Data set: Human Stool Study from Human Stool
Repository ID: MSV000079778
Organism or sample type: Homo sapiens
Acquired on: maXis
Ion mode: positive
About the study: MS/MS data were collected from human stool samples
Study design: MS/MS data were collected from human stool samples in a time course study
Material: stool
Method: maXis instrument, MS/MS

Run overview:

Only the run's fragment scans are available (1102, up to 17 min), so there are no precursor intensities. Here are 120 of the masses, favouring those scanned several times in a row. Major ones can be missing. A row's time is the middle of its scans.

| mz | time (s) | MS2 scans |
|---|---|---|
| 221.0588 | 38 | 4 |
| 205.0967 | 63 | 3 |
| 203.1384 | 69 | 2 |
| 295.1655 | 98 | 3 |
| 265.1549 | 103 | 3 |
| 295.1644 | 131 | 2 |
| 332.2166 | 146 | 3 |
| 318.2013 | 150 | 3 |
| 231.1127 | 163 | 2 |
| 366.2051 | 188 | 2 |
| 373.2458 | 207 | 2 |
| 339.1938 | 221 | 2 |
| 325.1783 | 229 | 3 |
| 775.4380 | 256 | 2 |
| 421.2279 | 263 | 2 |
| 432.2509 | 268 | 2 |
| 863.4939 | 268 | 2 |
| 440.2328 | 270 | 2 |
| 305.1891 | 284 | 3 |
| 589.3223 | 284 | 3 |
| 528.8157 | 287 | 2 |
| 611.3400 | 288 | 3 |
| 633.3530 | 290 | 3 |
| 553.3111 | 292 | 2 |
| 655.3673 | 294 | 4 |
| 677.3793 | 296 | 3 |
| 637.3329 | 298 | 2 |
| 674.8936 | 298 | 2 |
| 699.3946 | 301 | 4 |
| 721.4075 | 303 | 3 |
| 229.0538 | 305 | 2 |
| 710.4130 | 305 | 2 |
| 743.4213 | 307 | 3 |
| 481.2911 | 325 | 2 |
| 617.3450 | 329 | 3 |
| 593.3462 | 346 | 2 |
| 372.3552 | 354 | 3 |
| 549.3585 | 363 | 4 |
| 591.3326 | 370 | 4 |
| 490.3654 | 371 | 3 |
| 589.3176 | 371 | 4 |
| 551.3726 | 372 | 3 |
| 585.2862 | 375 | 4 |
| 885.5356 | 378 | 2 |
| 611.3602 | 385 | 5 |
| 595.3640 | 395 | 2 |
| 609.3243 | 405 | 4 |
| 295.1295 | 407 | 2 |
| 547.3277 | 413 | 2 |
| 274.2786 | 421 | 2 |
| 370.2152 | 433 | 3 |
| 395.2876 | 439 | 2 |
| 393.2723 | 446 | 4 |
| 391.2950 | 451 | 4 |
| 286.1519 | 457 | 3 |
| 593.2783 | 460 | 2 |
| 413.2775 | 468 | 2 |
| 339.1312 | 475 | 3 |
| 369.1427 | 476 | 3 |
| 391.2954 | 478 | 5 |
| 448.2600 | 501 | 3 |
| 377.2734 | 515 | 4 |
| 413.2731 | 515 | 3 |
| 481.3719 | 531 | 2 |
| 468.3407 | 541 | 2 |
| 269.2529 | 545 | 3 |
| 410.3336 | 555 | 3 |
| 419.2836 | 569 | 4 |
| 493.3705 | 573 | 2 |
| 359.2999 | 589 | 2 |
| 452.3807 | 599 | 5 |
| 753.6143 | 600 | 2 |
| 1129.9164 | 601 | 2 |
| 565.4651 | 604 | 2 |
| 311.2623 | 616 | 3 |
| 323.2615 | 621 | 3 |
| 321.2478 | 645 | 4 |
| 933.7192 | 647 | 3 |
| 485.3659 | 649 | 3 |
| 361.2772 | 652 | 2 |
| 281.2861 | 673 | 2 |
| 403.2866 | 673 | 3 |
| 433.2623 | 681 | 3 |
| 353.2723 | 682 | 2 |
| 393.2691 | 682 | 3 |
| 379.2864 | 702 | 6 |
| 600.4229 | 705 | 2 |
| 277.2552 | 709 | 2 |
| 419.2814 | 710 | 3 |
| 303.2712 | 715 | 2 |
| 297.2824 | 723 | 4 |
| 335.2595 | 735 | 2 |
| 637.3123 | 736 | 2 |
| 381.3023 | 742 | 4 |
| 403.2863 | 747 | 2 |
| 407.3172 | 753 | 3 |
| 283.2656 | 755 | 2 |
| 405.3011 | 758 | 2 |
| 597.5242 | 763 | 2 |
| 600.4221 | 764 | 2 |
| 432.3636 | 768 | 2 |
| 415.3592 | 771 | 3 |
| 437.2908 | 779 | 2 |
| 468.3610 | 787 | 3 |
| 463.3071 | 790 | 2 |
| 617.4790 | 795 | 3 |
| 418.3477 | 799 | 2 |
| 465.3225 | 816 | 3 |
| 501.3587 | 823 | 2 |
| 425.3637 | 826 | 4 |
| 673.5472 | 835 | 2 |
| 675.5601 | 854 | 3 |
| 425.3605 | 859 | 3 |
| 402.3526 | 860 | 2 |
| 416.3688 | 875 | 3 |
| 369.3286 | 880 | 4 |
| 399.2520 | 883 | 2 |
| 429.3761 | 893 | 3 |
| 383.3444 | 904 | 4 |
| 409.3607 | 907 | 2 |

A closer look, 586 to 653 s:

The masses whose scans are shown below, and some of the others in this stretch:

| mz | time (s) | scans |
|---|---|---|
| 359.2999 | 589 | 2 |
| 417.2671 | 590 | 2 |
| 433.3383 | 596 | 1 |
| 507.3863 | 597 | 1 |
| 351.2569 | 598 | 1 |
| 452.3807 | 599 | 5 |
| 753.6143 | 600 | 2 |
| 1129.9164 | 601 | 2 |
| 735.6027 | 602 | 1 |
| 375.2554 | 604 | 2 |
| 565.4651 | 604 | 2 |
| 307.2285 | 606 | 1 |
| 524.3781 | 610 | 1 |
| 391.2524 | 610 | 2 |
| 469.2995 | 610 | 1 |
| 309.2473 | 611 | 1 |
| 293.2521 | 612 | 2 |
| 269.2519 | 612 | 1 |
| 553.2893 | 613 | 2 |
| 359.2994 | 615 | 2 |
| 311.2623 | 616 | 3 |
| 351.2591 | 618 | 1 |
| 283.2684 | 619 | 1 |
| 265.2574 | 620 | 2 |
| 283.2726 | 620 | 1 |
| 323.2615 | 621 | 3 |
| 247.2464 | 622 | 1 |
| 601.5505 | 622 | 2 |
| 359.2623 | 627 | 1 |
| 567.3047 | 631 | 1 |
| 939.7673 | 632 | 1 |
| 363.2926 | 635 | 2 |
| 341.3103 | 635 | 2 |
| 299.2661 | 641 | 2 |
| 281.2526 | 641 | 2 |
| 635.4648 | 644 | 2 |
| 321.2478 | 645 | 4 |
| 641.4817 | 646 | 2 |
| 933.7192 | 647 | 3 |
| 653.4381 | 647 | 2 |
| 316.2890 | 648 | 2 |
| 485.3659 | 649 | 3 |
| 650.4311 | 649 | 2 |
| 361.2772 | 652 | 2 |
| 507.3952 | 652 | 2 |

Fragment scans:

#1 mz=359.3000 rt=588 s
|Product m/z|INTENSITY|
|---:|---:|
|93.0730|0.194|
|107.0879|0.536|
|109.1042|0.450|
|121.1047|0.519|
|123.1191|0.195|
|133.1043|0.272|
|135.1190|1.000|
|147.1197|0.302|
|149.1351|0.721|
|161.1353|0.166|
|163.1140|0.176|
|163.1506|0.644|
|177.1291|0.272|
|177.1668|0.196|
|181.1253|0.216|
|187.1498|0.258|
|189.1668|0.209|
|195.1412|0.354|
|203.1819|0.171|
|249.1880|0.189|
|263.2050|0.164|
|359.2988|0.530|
Unknown.

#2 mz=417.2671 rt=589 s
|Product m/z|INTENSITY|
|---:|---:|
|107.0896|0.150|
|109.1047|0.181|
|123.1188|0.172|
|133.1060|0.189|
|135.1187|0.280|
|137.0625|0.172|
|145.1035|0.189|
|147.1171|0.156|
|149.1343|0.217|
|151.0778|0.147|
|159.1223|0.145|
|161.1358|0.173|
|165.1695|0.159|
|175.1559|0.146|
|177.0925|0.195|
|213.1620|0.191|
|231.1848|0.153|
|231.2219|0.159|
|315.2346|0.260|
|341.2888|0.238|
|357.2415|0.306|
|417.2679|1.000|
Ion formula probably C25H37O5+. This scan alone may not settle the call.

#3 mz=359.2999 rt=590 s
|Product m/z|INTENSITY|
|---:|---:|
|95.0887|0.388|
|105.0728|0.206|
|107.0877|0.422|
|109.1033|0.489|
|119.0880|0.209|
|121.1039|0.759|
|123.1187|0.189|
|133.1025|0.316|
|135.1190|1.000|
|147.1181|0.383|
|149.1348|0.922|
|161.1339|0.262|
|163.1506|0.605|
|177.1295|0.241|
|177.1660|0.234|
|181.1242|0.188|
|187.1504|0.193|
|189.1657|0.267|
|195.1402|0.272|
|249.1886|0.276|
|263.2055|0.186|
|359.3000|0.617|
Fragments with one fitting formula: 123.1187 C9H15+.

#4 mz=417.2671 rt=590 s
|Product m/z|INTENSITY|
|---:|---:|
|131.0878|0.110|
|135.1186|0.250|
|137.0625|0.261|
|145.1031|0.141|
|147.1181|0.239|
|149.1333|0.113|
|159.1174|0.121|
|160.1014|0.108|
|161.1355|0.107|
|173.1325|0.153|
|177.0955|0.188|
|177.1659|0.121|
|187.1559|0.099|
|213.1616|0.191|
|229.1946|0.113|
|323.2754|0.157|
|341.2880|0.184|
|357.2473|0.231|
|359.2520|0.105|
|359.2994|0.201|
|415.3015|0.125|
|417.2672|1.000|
Ion formula probably C25H37O5+. This scan alone may not settle the call.

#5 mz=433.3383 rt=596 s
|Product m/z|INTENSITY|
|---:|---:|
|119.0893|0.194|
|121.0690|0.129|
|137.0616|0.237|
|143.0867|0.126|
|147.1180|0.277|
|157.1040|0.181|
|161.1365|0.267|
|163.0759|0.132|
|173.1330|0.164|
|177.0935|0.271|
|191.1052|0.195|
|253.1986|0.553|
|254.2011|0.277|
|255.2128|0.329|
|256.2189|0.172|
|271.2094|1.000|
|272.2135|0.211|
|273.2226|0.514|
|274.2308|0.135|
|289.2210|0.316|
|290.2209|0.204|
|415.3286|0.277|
Mass differences fit H2O to 415.3286.

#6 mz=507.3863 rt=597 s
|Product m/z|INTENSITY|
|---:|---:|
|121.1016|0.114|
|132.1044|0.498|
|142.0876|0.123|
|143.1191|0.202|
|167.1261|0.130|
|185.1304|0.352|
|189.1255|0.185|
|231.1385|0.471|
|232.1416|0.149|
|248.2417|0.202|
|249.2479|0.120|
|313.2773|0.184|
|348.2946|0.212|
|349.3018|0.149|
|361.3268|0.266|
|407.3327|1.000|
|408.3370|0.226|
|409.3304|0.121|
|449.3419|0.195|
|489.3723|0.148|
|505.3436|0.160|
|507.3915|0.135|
Mass differences fit H2O to 489.3723, C6H10O4 to 361.3268.

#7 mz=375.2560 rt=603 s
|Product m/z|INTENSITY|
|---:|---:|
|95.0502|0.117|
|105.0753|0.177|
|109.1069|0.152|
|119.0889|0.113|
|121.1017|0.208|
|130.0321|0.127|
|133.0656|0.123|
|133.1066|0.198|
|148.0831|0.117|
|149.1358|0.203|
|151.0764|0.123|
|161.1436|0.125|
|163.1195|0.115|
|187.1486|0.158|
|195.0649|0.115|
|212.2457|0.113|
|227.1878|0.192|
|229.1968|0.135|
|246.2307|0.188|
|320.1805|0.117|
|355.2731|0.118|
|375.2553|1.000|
Ion formula probably C23H35O4+. This scan alone may not settle the call. Much of the strong signal is not assigned to this ion.

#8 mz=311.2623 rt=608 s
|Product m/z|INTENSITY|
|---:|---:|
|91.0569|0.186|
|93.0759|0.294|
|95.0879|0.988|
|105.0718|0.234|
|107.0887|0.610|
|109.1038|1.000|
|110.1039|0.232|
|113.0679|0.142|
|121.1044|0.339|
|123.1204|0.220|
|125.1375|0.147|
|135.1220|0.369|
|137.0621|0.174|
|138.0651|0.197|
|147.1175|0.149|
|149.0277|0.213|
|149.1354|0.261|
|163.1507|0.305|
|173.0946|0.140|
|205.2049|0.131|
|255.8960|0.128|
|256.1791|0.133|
Not annotated.

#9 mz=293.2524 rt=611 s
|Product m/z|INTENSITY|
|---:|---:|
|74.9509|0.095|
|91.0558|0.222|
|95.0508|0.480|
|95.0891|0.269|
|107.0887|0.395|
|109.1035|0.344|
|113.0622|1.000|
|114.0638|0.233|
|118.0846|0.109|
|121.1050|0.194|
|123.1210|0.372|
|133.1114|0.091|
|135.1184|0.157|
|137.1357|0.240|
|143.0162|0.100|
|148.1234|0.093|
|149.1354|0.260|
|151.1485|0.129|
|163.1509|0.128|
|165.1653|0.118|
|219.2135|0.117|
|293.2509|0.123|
Fragments with one fitting formula: 165.1653 C12H21+, 135.1184 C10H15+, 118.0846 C5H12NO2+, 95.0508 C6H7O+.

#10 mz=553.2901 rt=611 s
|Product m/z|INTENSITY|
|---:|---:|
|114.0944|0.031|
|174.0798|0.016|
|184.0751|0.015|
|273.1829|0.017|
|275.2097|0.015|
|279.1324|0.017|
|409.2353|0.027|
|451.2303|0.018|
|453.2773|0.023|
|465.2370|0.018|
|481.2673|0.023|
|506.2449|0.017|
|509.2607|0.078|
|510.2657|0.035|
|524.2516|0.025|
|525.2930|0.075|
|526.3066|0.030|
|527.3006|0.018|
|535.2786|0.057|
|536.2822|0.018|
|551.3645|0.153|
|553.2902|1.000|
Mass differences fit H2O to 535.2786, CO to 525.2930.

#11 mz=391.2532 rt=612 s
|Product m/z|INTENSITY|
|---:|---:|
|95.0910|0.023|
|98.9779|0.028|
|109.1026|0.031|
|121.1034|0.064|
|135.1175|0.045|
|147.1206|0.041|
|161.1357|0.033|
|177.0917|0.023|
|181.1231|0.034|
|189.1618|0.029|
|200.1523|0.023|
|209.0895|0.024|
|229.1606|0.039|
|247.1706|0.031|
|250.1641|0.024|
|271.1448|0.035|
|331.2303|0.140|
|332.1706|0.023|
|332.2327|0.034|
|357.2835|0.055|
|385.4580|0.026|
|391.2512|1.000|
Mass differences fit C2H4O2 to 331.2303. Fragments with one fitting formula: 135.1175 C10H15+, 109.1026 C8H13+.

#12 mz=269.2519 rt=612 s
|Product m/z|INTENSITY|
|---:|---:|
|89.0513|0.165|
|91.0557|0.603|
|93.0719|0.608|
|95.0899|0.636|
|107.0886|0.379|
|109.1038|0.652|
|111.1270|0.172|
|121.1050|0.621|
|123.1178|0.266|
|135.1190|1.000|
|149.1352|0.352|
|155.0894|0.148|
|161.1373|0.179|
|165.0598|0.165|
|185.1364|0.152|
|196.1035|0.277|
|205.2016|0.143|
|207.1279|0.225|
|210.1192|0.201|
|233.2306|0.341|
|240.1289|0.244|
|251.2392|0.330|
Mass differences fit 2 H2O to 233.2306.

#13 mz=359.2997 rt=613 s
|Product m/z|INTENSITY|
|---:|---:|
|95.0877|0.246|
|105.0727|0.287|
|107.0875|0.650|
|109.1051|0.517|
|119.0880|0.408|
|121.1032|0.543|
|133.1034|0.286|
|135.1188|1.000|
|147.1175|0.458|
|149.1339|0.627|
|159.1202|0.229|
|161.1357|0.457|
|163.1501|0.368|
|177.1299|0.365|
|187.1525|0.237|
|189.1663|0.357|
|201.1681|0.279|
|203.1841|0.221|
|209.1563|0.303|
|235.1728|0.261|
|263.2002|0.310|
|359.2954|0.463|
Fragments with one fitting formula: 163.1501 C12H19+, 149.1339 C11H17+, 135.1188 C10H15+, 107.0875 C8H11+.

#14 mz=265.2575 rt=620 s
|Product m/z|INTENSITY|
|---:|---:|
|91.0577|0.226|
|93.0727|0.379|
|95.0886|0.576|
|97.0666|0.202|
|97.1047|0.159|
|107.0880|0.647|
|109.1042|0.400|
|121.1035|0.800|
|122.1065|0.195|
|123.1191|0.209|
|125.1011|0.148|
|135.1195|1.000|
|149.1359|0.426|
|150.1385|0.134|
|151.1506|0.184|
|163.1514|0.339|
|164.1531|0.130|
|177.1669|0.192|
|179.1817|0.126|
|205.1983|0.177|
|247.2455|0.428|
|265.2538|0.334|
Mass differences fit H2O to 247.2455. Fragments with one fitting formula: 97.0666 C6H9O+.

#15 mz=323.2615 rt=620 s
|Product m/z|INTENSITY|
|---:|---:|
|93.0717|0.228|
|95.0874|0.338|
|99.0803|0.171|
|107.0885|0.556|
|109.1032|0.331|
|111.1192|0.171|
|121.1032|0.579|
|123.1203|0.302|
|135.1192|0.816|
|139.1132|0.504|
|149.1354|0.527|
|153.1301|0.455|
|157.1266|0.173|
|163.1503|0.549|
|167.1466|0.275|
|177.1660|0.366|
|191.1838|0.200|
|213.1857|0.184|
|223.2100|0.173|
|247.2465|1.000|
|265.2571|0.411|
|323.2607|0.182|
Ion formula probably C20H35O3+. This scan alone may not settle the call. Much of the strong signal is not assigned to this ion.

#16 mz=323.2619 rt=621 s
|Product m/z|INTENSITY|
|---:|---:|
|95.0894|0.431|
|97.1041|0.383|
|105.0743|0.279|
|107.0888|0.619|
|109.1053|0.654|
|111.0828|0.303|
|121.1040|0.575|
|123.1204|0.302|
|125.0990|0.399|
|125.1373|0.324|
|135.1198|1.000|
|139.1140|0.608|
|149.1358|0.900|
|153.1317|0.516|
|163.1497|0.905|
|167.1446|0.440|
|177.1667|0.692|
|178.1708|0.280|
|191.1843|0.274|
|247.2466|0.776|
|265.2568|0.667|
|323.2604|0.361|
Ion formula probably C20H35O3+. This scan alone may not settle the call. Much of the strong signal is not assigned to this ion.

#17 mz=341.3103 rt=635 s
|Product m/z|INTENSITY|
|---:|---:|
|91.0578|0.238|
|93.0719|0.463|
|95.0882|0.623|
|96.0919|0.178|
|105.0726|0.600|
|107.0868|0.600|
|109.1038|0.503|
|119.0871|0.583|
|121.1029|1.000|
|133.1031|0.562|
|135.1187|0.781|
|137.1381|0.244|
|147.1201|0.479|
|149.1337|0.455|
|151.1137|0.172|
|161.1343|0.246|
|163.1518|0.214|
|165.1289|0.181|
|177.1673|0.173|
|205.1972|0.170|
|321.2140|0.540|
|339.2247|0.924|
Fragments with one fitting formula: 135.1187 C10H15+, 121.1029 C9H13+, 107.0868 C8H11+.

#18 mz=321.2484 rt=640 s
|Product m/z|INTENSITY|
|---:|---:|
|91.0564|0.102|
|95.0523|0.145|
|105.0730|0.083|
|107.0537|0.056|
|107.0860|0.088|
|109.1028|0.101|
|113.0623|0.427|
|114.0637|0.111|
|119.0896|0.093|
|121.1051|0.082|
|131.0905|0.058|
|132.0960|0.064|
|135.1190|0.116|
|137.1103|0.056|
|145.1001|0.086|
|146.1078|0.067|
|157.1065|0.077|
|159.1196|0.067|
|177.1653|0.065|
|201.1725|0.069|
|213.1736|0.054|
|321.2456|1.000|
Fragments with one fitting formula: 109.1028 C8H13+, 107.0860 C8H11+.

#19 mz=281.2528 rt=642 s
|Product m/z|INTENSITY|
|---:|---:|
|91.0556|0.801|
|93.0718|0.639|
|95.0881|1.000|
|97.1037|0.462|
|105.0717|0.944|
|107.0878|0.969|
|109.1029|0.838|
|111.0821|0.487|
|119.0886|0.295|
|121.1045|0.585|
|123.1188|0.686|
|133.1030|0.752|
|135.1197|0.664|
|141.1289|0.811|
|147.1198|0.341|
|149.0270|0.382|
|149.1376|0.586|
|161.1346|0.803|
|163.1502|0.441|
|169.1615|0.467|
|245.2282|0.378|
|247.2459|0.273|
Possibly a dimer of the ion at 141.1289. Fragments with one fitting formula: 93.0718 C7H9+.

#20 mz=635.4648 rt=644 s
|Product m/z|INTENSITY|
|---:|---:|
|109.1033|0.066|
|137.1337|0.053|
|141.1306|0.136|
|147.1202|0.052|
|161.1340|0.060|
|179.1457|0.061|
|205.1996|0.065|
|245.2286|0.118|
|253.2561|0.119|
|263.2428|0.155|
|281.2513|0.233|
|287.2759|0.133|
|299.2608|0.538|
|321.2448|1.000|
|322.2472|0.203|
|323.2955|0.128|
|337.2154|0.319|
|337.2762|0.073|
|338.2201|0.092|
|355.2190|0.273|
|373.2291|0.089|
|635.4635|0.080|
Level 4: C32H57F2N10O+.
Peak assignments:
635.4635 C32H57F2N10O+ (precursor)
299.2608 C16H32FN4+
137.1337 C10H17+

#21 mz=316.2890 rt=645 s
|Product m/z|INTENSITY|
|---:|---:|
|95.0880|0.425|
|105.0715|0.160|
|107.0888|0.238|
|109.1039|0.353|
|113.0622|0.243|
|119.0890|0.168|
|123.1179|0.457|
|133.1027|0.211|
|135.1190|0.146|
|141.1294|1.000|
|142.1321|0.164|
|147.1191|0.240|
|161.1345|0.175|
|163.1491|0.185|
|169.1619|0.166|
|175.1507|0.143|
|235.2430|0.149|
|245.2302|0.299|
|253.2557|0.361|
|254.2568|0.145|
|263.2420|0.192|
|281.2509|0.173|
Mass differences fit H2O + NH3 to 281.2509.

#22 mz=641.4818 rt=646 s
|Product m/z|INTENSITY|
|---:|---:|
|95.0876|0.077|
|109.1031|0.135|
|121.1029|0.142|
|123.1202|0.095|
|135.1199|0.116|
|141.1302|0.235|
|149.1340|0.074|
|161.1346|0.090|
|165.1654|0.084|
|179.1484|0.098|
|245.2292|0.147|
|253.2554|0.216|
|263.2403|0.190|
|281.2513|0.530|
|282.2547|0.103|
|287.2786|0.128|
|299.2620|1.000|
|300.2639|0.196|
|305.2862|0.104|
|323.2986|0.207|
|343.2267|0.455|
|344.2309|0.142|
Fragments with one fitting formula: 165.1654 C12H21+, 149.1340 C11H17+, 121.1029 C9H13+, 109.1031 C8H13+.

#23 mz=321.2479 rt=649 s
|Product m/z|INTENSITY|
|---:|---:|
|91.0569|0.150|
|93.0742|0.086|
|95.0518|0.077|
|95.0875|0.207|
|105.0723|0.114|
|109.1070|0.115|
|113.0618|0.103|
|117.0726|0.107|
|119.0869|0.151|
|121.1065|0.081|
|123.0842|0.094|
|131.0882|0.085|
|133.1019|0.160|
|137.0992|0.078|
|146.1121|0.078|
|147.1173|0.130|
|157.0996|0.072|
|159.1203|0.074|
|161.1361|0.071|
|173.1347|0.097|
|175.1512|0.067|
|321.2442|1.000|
No annotation.

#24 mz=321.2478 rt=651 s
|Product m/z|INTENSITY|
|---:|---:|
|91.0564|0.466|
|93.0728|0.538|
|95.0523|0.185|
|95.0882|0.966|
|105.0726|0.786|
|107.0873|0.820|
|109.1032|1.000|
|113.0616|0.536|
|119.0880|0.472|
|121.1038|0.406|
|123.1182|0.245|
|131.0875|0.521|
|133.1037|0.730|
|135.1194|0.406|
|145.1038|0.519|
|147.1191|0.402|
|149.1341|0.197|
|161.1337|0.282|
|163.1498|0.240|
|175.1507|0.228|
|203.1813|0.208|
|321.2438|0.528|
Fragments with one fitting formula: 163.1498 C12H19+, 149.1341 C11H17+, 113.0616 C6H9O2+, 107.0873 C8H11+.

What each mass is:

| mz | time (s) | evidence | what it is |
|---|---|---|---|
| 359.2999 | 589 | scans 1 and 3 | unknown |
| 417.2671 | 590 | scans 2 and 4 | tentatively C25H37O5+ |
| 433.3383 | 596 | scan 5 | unknown |
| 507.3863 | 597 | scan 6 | unknown |
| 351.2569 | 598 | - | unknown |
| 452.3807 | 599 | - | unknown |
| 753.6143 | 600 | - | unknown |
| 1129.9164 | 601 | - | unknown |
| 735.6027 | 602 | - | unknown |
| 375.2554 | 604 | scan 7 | tentatively C23H35O4+ (the spectrum may be mixed) |
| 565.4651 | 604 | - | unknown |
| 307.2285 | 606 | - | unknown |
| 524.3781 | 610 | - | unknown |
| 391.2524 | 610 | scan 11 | unknown |
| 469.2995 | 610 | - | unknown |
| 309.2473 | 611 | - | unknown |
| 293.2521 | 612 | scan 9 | unknown |
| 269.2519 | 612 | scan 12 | unknown |
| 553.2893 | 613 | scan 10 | unknown |
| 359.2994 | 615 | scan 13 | unknown |
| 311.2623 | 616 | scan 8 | unknown |
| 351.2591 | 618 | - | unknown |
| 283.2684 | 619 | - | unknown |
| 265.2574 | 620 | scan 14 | unknown |
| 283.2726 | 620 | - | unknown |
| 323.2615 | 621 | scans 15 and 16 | tentatively C20H35O3+ (the spectrum may be mixed) |
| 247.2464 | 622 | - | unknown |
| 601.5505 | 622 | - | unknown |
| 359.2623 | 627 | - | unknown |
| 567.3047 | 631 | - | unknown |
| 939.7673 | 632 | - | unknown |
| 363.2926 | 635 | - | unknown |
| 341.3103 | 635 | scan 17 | unknown |
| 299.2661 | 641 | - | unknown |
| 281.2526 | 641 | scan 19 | unknown |
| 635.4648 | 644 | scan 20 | C32H57F2N10O+ |
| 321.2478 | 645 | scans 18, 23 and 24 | unknown |
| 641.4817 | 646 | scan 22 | unknown |
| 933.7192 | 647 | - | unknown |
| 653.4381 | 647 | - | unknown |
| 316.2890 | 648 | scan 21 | unknown |
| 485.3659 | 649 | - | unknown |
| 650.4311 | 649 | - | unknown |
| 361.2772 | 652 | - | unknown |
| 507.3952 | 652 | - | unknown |